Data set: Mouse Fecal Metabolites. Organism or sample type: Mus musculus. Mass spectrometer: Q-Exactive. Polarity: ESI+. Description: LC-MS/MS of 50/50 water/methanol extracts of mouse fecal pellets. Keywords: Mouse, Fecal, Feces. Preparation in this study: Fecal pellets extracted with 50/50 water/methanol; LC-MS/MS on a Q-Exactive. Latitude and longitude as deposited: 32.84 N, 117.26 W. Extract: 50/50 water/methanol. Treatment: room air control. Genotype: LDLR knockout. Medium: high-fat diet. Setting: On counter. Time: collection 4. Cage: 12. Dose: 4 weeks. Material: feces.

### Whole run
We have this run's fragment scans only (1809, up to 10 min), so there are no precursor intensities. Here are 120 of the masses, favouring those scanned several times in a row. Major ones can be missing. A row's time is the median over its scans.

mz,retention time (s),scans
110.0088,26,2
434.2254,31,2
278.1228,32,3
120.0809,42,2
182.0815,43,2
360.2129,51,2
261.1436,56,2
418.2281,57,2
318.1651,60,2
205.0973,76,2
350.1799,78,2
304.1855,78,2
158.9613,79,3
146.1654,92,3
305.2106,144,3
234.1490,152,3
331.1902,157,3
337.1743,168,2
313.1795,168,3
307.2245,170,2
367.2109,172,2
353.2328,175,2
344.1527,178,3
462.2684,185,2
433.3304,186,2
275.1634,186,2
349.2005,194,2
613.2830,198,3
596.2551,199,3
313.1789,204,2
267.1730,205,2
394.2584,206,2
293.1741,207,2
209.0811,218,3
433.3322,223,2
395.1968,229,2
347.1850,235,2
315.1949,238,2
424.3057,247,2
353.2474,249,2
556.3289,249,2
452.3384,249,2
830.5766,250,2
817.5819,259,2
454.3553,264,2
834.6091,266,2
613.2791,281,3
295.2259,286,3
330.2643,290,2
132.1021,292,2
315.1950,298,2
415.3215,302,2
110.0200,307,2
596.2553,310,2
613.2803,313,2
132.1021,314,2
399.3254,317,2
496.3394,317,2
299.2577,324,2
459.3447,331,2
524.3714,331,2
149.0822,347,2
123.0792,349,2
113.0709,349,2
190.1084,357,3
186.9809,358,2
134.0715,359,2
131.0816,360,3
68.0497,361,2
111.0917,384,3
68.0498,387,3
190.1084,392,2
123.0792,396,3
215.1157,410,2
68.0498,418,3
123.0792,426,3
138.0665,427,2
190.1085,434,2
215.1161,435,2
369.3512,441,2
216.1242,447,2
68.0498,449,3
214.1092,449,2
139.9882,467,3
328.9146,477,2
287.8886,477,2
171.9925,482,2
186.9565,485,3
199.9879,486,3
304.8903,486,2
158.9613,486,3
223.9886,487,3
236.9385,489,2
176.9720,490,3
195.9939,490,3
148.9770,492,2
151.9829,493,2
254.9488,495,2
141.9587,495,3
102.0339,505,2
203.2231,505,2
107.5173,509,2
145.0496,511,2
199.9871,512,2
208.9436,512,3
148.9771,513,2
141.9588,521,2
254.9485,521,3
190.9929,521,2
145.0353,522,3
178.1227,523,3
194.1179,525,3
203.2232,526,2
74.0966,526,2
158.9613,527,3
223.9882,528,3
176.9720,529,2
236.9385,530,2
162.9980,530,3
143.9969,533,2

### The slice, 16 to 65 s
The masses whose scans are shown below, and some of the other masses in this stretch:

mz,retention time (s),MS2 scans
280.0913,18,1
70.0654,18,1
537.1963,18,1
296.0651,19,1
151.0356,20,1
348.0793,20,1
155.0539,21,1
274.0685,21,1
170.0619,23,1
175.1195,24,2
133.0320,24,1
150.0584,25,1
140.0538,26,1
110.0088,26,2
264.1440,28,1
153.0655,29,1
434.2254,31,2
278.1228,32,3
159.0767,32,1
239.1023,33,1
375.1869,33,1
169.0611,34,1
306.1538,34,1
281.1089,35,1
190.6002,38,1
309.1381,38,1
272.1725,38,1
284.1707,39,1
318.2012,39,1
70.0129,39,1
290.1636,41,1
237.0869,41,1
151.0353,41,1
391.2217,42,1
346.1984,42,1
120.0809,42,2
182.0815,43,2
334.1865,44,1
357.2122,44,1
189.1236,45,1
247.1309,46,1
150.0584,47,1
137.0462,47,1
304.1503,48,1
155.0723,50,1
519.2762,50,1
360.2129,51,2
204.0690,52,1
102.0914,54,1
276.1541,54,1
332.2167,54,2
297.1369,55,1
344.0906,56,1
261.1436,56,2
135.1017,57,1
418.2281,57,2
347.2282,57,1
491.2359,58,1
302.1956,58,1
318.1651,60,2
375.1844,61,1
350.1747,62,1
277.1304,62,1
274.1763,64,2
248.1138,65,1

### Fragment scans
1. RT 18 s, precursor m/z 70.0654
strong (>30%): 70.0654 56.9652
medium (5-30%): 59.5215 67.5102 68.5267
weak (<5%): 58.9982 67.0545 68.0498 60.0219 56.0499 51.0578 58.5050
Best ion formula, uncertain: C4H8N+. May be an in-source fragment.

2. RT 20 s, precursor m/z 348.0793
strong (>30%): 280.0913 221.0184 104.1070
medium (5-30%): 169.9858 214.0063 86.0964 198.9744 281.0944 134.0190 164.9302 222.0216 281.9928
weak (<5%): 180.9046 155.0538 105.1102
Small ions: 104.1070 C5H14NO+, 86.0964 C5H12N+. Possible markers: 104.1070 (choline). Candidate ion formulas, none certain: C10H24NO6P2S+ 0.11. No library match.

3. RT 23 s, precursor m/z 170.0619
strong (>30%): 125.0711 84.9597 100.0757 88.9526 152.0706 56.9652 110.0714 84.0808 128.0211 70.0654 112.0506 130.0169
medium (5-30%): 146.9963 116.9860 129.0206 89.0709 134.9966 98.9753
Small ions: 84.0808 C5H10N+, 70.0654 C4H8N+. Possible markers: 84.0808 (lysine or pipecolate immonium), 70.0654 (proline immonium). Formula: undetermined. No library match.

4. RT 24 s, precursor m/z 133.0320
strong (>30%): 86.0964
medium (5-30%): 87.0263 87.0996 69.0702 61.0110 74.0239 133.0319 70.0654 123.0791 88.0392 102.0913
Precursor loses CH2O2 to 87.0263. Small ions: 69.0702 C5H9+. Formula: undetermined. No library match.

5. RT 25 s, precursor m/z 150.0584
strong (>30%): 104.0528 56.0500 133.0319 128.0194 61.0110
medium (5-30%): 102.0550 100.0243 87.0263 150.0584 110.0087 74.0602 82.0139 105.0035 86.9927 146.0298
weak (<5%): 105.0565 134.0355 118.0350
Methionine, C5H11NO2S, [M+H]+, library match (level 2). SMILES CSCCC(N)C(=O)O. Compound class: Organic acids and derivatives / Carboxylic acids and derivatives.
Annotated peaks:
  56.0500: C3H6N+
  61.0110: C2H5S+
  74.0602: C3H8NO+
  87.0263: C4H7S+
  102.0550: C4H8NO2+
  104.0528: C4H10NS+
  133.0319: C5H9O2S+
  150.0584: C5H12NO2S+ precursor

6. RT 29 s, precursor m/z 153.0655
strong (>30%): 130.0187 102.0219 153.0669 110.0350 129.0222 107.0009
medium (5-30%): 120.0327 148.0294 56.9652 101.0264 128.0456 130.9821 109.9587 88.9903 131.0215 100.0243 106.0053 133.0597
Best ion formula, uncertain: C7H9N2O2+.

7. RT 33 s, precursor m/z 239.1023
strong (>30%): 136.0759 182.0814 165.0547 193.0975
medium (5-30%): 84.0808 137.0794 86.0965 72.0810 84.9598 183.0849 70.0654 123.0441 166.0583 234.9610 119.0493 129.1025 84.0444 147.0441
[M+H]+ of C11H14N2O4. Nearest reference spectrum Gly-Tyr, NCC(=O)NC(Cc1ccc(O)cc1)C(=O)O; the fit is partial, so an isomer is as likely. Compound class: Organic acids and derivatives / Carboxylic acids and derivatives.
Annotated peaks:
  70.0654: C4H8N+
  72.0810: C4H10N+
  84.0808: C5H10N+
  86.0965: C5H12N+
  119.0493: C8H7O+
  123.0441: C7H7O2+
  136.0759: C8H10NO+
  147.0441: C9H7O2+
  165.0547: C9H9O3+
  182.0814: C9H12NO3+
  193.0975: C10H13N2O2+

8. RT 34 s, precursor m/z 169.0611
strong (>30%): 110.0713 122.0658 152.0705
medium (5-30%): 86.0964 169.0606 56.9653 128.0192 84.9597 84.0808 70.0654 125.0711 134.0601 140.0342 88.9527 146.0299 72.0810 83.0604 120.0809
Small ions: 140.0342 C6H6NO3+, 83.0604 C4H7N2+, 70.0654 C4H8N+. Formula: undetermined. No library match.

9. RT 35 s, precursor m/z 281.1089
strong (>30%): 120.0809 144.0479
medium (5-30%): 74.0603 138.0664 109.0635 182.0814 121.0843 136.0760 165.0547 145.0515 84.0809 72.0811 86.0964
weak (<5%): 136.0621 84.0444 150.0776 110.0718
Small ions: 120.0809 C8H10N+, 86.0964 C5H12N+, 84.0809 C5H10N+, 74.0603 C3H8NO+, 72.0811 C4H10N+. Possible markers: 120.0809 (phenylalanine immonium). Formula: undetermined. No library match.

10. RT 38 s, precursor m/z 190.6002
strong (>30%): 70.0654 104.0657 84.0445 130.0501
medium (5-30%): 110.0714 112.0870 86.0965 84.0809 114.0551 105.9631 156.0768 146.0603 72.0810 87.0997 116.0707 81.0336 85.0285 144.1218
Formula: undetermined. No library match.

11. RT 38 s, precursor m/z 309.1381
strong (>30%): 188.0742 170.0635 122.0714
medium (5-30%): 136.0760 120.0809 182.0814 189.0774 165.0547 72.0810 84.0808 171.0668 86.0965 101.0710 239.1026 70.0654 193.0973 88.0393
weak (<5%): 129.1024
[M]+ of C14H21N4O2S; best candidate, uncertain: Cc1ncc(C[n+]2c(CCO)sc(CCO)c2C)c(N)n1. Class: Diazines.
Candidates for C14H21N4O2S [M]+, with the chance of each:
  Cc1ncc(C[n+]2c(CCO)sc(CCO)c2C)c(N)n1, p=0.54
  Cc1ncc(C[n+]2c(C(C)O)sc(CCO)c2C)c(N)n1, p=0.03
  not listed, p=0.43
Annotated peaks:
  70.0654: C4H8N+
  72.0810: C4H10N+
  84.0808: C5H10N+
  86.0965: C5H12N+
  88.0393: C3H6NO2+
  101.0710: C4H9N2O+
  120.0809: C8H10N+
  122.0714: C6H8N3+
  129.1024: C6H13N2O+
  136.0760: C8H10NO+
  170.0635: C8H12NOS+
  188.0742: C8H14NO2S+
  193.0973: C10H13N2O2+

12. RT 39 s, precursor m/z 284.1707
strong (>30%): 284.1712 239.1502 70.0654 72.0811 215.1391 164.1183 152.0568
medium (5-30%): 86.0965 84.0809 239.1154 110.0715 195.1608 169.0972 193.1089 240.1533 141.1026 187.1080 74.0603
Best ion formula, uncertain: C12H22N5O3+.
Annotated peaks:
  70.0654: C4H8N+
  72.0811: C4H10N+
  74.0603: C3H8NO+
  84.0809: C5H10N+
  86.0965: C5H12N+
  110.0715: C5H8N3+
  141.1026: C7H13N2O+
  152.0568: C5H6N5O+
  164.1183: C9H14N3+
  169.0972: C8H13N2O2+
  187.1080: C8H15N2O3+
  193.1089: C9H13N4O+
  195.1608: C10H19N4+
  215.1391: C10H19N2O3+
  239.1154: C10H15N4O3+
  239.1502: C11H19N4O2+
  284.1712: C12H22N5O3+ precursor

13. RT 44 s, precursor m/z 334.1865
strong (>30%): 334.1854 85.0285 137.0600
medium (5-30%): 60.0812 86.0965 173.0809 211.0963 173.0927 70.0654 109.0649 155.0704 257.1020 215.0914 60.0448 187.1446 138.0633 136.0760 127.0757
Probably CAR 8:1;O3, C15H27NO7, as [M+H]+.
Annotated peaks:
  60.0448: C2H6NO+
  60.0812: C3H10N+
  70.0654: C4H8N+
  85.0285: C4H5O2+
  86.0965: C5H12N+
  109.0649: C7H9O+
  127.0757: C7H11O2+
  136.0760: C8H10NO+
  137.0600: C8H9O2+
  155.0704: C8H11O3+
  173.0809: C8H13O4+
  215.0914: C10H15O5+
  257.1020: C12H17O6+
  334.1854: C15H28NO7+ precursor

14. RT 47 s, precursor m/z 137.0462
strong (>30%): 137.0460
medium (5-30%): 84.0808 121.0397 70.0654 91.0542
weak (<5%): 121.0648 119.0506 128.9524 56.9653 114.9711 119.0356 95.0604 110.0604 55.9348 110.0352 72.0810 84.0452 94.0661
Likely formula C5H4N4O ([M+H]+, ion C5H5N4O+).

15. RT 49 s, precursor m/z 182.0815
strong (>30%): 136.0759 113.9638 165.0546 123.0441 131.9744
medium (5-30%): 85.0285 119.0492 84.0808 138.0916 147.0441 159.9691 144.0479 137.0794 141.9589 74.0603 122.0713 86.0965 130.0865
Likely Tyrosine, NC(Cc1ccc(O)cc1)C(=O)O (C9H11NO3, [M+H]+). Class: Carboxylic acids and derivatives.
Candidates for C9H11NO3 [M+H]+, with the chance of each:
  Tyrosine, NC(Cc1ccc(O)cc1)C(=O)O, p=0.90
  not listed, p=0.10
Annotated peaks:
  74.0603: C3H8NO+
  84.0808: C5H10N+
  85.0285: C4H5O2+
  119.0492: C8H7O+
  123.0441: C7H7O2+
  136.0759: C8H10NO+ tyrosine immonium
  138.0916: C8H12NO+
  147.0441: C9H7O2+
  165.0546: C9H9O3+

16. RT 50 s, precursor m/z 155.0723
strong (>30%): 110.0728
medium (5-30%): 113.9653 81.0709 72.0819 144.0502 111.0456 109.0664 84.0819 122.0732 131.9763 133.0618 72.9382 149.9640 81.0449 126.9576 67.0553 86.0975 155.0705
Precursor loses CH2O2 to 109.0664, C2H2O3 to 81.0709. Small ions: 81.0709 C6H9+, 67.0553 C5H7+. Formula: undetermined. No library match.

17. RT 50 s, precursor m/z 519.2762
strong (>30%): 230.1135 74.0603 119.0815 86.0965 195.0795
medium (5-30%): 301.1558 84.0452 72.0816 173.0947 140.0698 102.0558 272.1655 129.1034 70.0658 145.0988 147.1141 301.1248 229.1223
Small ions: 129.1034 C6H13N2O+, 102.0558 C4H8NO2+, 86.0965 C5H12N+, 84.0452 C4H6NO+, 74.0603 C3H8NO+, 72.0816 C4H10N+, 70.0658 C4H8N+. Possible markers: 86.0965 (leucine or isoleucine immonium), 84.0452 (glutamate or glutamine fragment). Formula: undetermined. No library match.

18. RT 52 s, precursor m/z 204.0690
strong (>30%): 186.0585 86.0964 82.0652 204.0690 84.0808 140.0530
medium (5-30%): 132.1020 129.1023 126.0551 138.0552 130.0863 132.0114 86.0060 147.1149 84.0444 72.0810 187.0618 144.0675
Best ion formula, uncertain: C8H14NO3S+.
Annotated peaks:
  72.0810: C4H10N+
  82.0652: C5H8N+
  84.0444: C4H6NO+
  84.0808: C5H10N+
  86.0060: C3H4NS+
  86.0964: C5H12N+
  126.0551: C6H8NO2+
  130.0863: C6H12NO2+
  132.0114: C4H6NO2S+
  132.1020: C6H14NO2+
  138.0552: C7H8NO2+
  140.0530: C7H10NS+
  186.0585: C8H12NO2S+
  204.0690: C8H14NO3S+ precursor

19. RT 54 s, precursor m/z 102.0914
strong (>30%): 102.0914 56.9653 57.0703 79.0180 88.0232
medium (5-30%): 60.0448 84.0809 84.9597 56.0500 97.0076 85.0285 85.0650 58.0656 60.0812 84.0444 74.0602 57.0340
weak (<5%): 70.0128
Best ion formula, uncertain: C5H12NO+.

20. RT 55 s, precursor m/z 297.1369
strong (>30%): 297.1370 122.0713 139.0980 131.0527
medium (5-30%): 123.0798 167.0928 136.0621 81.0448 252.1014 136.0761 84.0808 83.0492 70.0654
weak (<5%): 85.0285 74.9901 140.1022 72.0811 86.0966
Small ions: 86.0966 C5H12N+, 85.0285 C4H5O2+, 84.0808 C5H10N+, 81.0448 C4H5N2+, 72.0811 C4H10N+, 70.0654 C4H8N+. Formula: undetermined. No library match.

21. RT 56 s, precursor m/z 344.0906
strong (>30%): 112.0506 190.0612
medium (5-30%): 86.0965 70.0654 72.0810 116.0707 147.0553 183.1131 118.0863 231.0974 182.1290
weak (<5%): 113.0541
Small ions: 118.0863 C5H12NO2+, 116.0707 C5H10NO2+, 86.0965 C5H12N+, 72.0810 C4H10N+, 70.0654 C4H8N+. Possible markers: 86.0965 (leucine or isoleucine immonium). Candidate ion formulas, none certain: C13H18N3O6S+ 0.26. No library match.

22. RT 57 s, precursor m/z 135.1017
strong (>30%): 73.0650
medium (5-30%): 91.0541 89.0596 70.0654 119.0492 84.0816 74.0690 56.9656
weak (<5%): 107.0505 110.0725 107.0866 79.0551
Precursor loses C2H6O to 89.0596. Small ions: 89.0596 C4H9O2+, 84.0816 C5H10N+, 70.0654 C4H8N+. Possible markers: 89.0596 (polyethylene glycol unit). Formula: undetermined. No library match.

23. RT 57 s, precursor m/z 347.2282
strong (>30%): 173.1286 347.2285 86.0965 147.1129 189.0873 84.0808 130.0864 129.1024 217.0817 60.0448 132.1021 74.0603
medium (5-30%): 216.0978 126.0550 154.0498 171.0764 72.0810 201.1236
Likely formula C15H30N4O5 ([M+H]+, ion C15H31N4O5+).
Annotated peaks:
  60.0448: C2H6NO+
  72.0810: C4H10N+
  74.0603: C3H8NO+
  84.0808: C5H10N+
  86.0965: C5H12N+
  126.0550: C6H8NO2+
  129.1024: C6H13N2O+
  130.0864: C6H12NO2+
  132.1021: C6H14NO2+
  147.1129: C6H15N2O2+
  154.0498: C7H8NO3+
  171.0764: C7H11N2O3+
  173.1286: C8H17N2O2+
  189.0873: C7H13N2O4+
  201.1236: C9H17N2O3+
  216.0978: C8H14N3O4+
  217.0817: C8H13N2O5+
  347.2285: C15H31N4O5+ precursor

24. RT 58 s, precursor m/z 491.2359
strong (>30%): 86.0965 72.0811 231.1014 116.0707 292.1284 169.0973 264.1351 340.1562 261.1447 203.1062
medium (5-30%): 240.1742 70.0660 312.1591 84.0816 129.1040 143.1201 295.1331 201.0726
Best ion formula, uncertain: C20H35N4O10+. A better scan would help confirm this.
Annotated peaks:
  70.0660: C4H8N+
  72.0811: C4H10N+
  84.0816: C5H10N+
  86.0965: C5H12N+
  116.0707: C5H10NO2+
  169.0973: C8H13N2O2+
  201.0726: C4H13N2O7+
  203.1062: C13H15O2+
  231.1014: C14H15O3+
  240.1742: C17H22N+
  261.1447: C11H21N2O5+
  264.1351: C13H18N3O3+
  312.1591: C19H22NO3+

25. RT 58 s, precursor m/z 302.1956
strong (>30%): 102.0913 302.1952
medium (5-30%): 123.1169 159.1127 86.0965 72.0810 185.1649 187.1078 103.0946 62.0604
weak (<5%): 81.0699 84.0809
Best ion formula, uncertain: C15H28NO5+.
Candidates for C15H27NO5 [M+H]+, with the chance of each:
  CC1(C)CC(OC(=O)CCC(=O)O)CC(C)(C)N1CCO, p=0.18
  CCON1C(C)(C)CC(OC(=O)CCC(=O)O)CC1(C)C, p=0.05
  not listed, p=0.77
Annotated peaks:
  62.0604: C2H8NO+
  72.0810: C4H10N+
  81.0699: C6H9+
  84.0809: C5H10N+
  86.0965: C5H12N+
  102.0913: C5H12NO+
  123.1169: C9H15+
  302.1952: C15H28NO5+ precursor

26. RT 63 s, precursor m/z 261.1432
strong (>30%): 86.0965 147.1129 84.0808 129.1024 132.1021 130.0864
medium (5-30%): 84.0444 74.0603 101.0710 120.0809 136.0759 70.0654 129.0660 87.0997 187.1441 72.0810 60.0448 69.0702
Likely formula C11H20N2O5 ([M+H]+, ion C11H21N2O5+). A better scan would help confirm this.
Candidates for C11H20N2O5 [M+H]+, with the chance of each:
  Glu-Leu, CC(C)CC(NC(=O)C(N)CCC(=O)O)C(=O)O, p=0.14
  glutamylisoleucine, CCC(C)C(NC(=O)C(N)CCC(=O)O)C(=O)O, p=0.07
  not listed, p=0.79
Annotated peaks:
  60.0448: C2H6NO+
  69.0702: C5H9+
  70.0654: C4H8N+
  72.0810: C4H10N+
  74.0603: C3H8NO+
  84.0444: C4H6NO+
  84.0808: C5H10N+
  86.0965: C5H12N+
  101.0710: C4H9N2O+
  120.0809: C8H10N+
  129.0660: C5H9N2O2+
  129.1024: C6H13N2O+
  130.0864: C6H12NO2+
  132.1021: C6H14NO2+
  136.0759: C8H10NO+
  147.1129: C6H15N2O2+
  187.1441: C9H19N2O2+

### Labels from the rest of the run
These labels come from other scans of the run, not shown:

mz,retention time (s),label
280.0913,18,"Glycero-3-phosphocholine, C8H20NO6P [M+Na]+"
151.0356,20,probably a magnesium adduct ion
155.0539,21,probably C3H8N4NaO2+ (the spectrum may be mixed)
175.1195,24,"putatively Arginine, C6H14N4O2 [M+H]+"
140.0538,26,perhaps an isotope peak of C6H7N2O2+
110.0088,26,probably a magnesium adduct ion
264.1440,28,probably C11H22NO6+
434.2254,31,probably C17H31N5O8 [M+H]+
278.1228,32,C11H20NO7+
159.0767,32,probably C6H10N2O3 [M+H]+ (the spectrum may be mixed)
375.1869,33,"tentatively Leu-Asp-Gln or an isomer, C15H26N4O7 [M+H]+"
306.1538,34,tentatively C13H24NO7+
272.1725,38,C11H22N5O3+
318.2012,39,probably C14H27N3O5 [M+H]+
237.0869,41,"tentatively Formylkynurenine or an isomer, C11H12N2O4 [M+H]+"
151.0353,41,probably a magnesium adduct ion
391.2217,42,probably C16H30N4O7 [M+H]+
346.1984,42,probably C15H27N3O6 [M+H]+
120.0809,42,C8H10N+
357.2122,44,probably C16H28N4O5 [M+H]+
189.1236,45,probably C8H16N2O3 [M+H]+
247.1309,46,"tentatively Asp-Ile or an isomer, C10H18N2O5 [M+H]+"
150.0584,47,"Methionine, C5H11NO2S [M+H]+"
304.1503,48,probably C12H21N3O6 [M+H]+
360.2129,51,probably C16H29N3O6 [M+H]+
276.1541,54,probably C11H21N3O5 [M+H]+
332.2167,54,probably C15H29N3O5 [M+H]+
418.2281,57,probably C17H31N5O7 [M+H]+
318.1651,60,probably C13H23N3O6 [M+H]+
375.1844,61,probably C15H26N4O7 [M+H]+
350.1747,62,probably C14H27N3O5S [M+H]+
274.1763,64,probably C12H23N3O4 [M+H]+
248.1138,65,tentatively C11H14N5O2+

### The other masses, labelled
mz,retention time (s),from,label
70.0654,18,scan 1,tentatively C4H8N+
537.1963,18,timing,probably [2M+Na]+ of the molecule that gives 280.0913 (Glycero-3-phosphocholine)
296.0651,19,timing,probably [M+K]+ of the molecule that gives 280.0913 (Glycero-3-phosphocholine)
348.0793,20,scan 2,not assigned
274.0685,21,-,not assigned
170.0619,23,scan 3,not assigned
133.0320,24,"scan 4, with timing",probably [M+H-NH3]+ of the molecule that gives 150.0584 (putatively Methionine)
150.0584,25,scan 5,"putatively Methionine, C5H11NO2S [M+H]+"
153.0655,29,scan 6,tentatively C7H9N2O2+
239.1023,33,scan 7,"tentatively Gly-Tyr or an isomer, C11H14N2O4 [M+H]+"
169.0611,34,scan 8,not assigned
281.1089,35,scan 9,not assigned
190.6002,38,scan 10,not assigned
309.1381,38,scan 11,"tentatively Cc1ncc(C[n+]2c(CCO)sc(CCO)c2C)c(N)n1, C14H21N4O2S [M]+"
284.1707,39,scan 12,tentatively C12H22N5O3+
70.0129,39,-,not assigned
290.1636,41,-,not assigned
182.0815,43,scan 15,"likely Tyrosine, C9H11NO3 [M+H]+"
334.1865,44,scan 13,"likely CAR 8:1;O3, C15H27NO7 [M+H]+"
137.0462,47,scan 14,probably C5H4N4O [M+H]+
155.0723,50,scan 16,not assigned
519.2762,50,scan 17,not assigned
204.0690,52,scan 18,tentatively C8H14NO3S+
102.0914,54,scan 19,tentatively C5H12NO+
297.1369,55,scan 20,not assigned
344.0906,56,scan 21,not assigned
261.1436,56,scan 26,probably C11H20N2O5 [M+H]+
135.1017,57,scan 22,not assigned
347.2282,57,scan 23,probably C15H30N4O5 [M+H]+
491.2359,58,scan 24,tentatively C20H35N4O10+
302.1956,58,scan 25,tentatively C15H28NO5+
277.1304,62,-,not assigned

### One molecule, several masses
- At 18 s, 3 masses probably come from one molecule, Glycero-3-phosphocholine (C8H20NO6P): 280.0913 [M+Na]+, 296.0651 [M+K]+ and 537.1963 [2M+Na]+.
- At 25 s, 2 masses probably come from one molecule, putatively Methionine (C5H11NO2S): 150.0584 [M+H]+ and 133.0320 [M+H-NH3]+.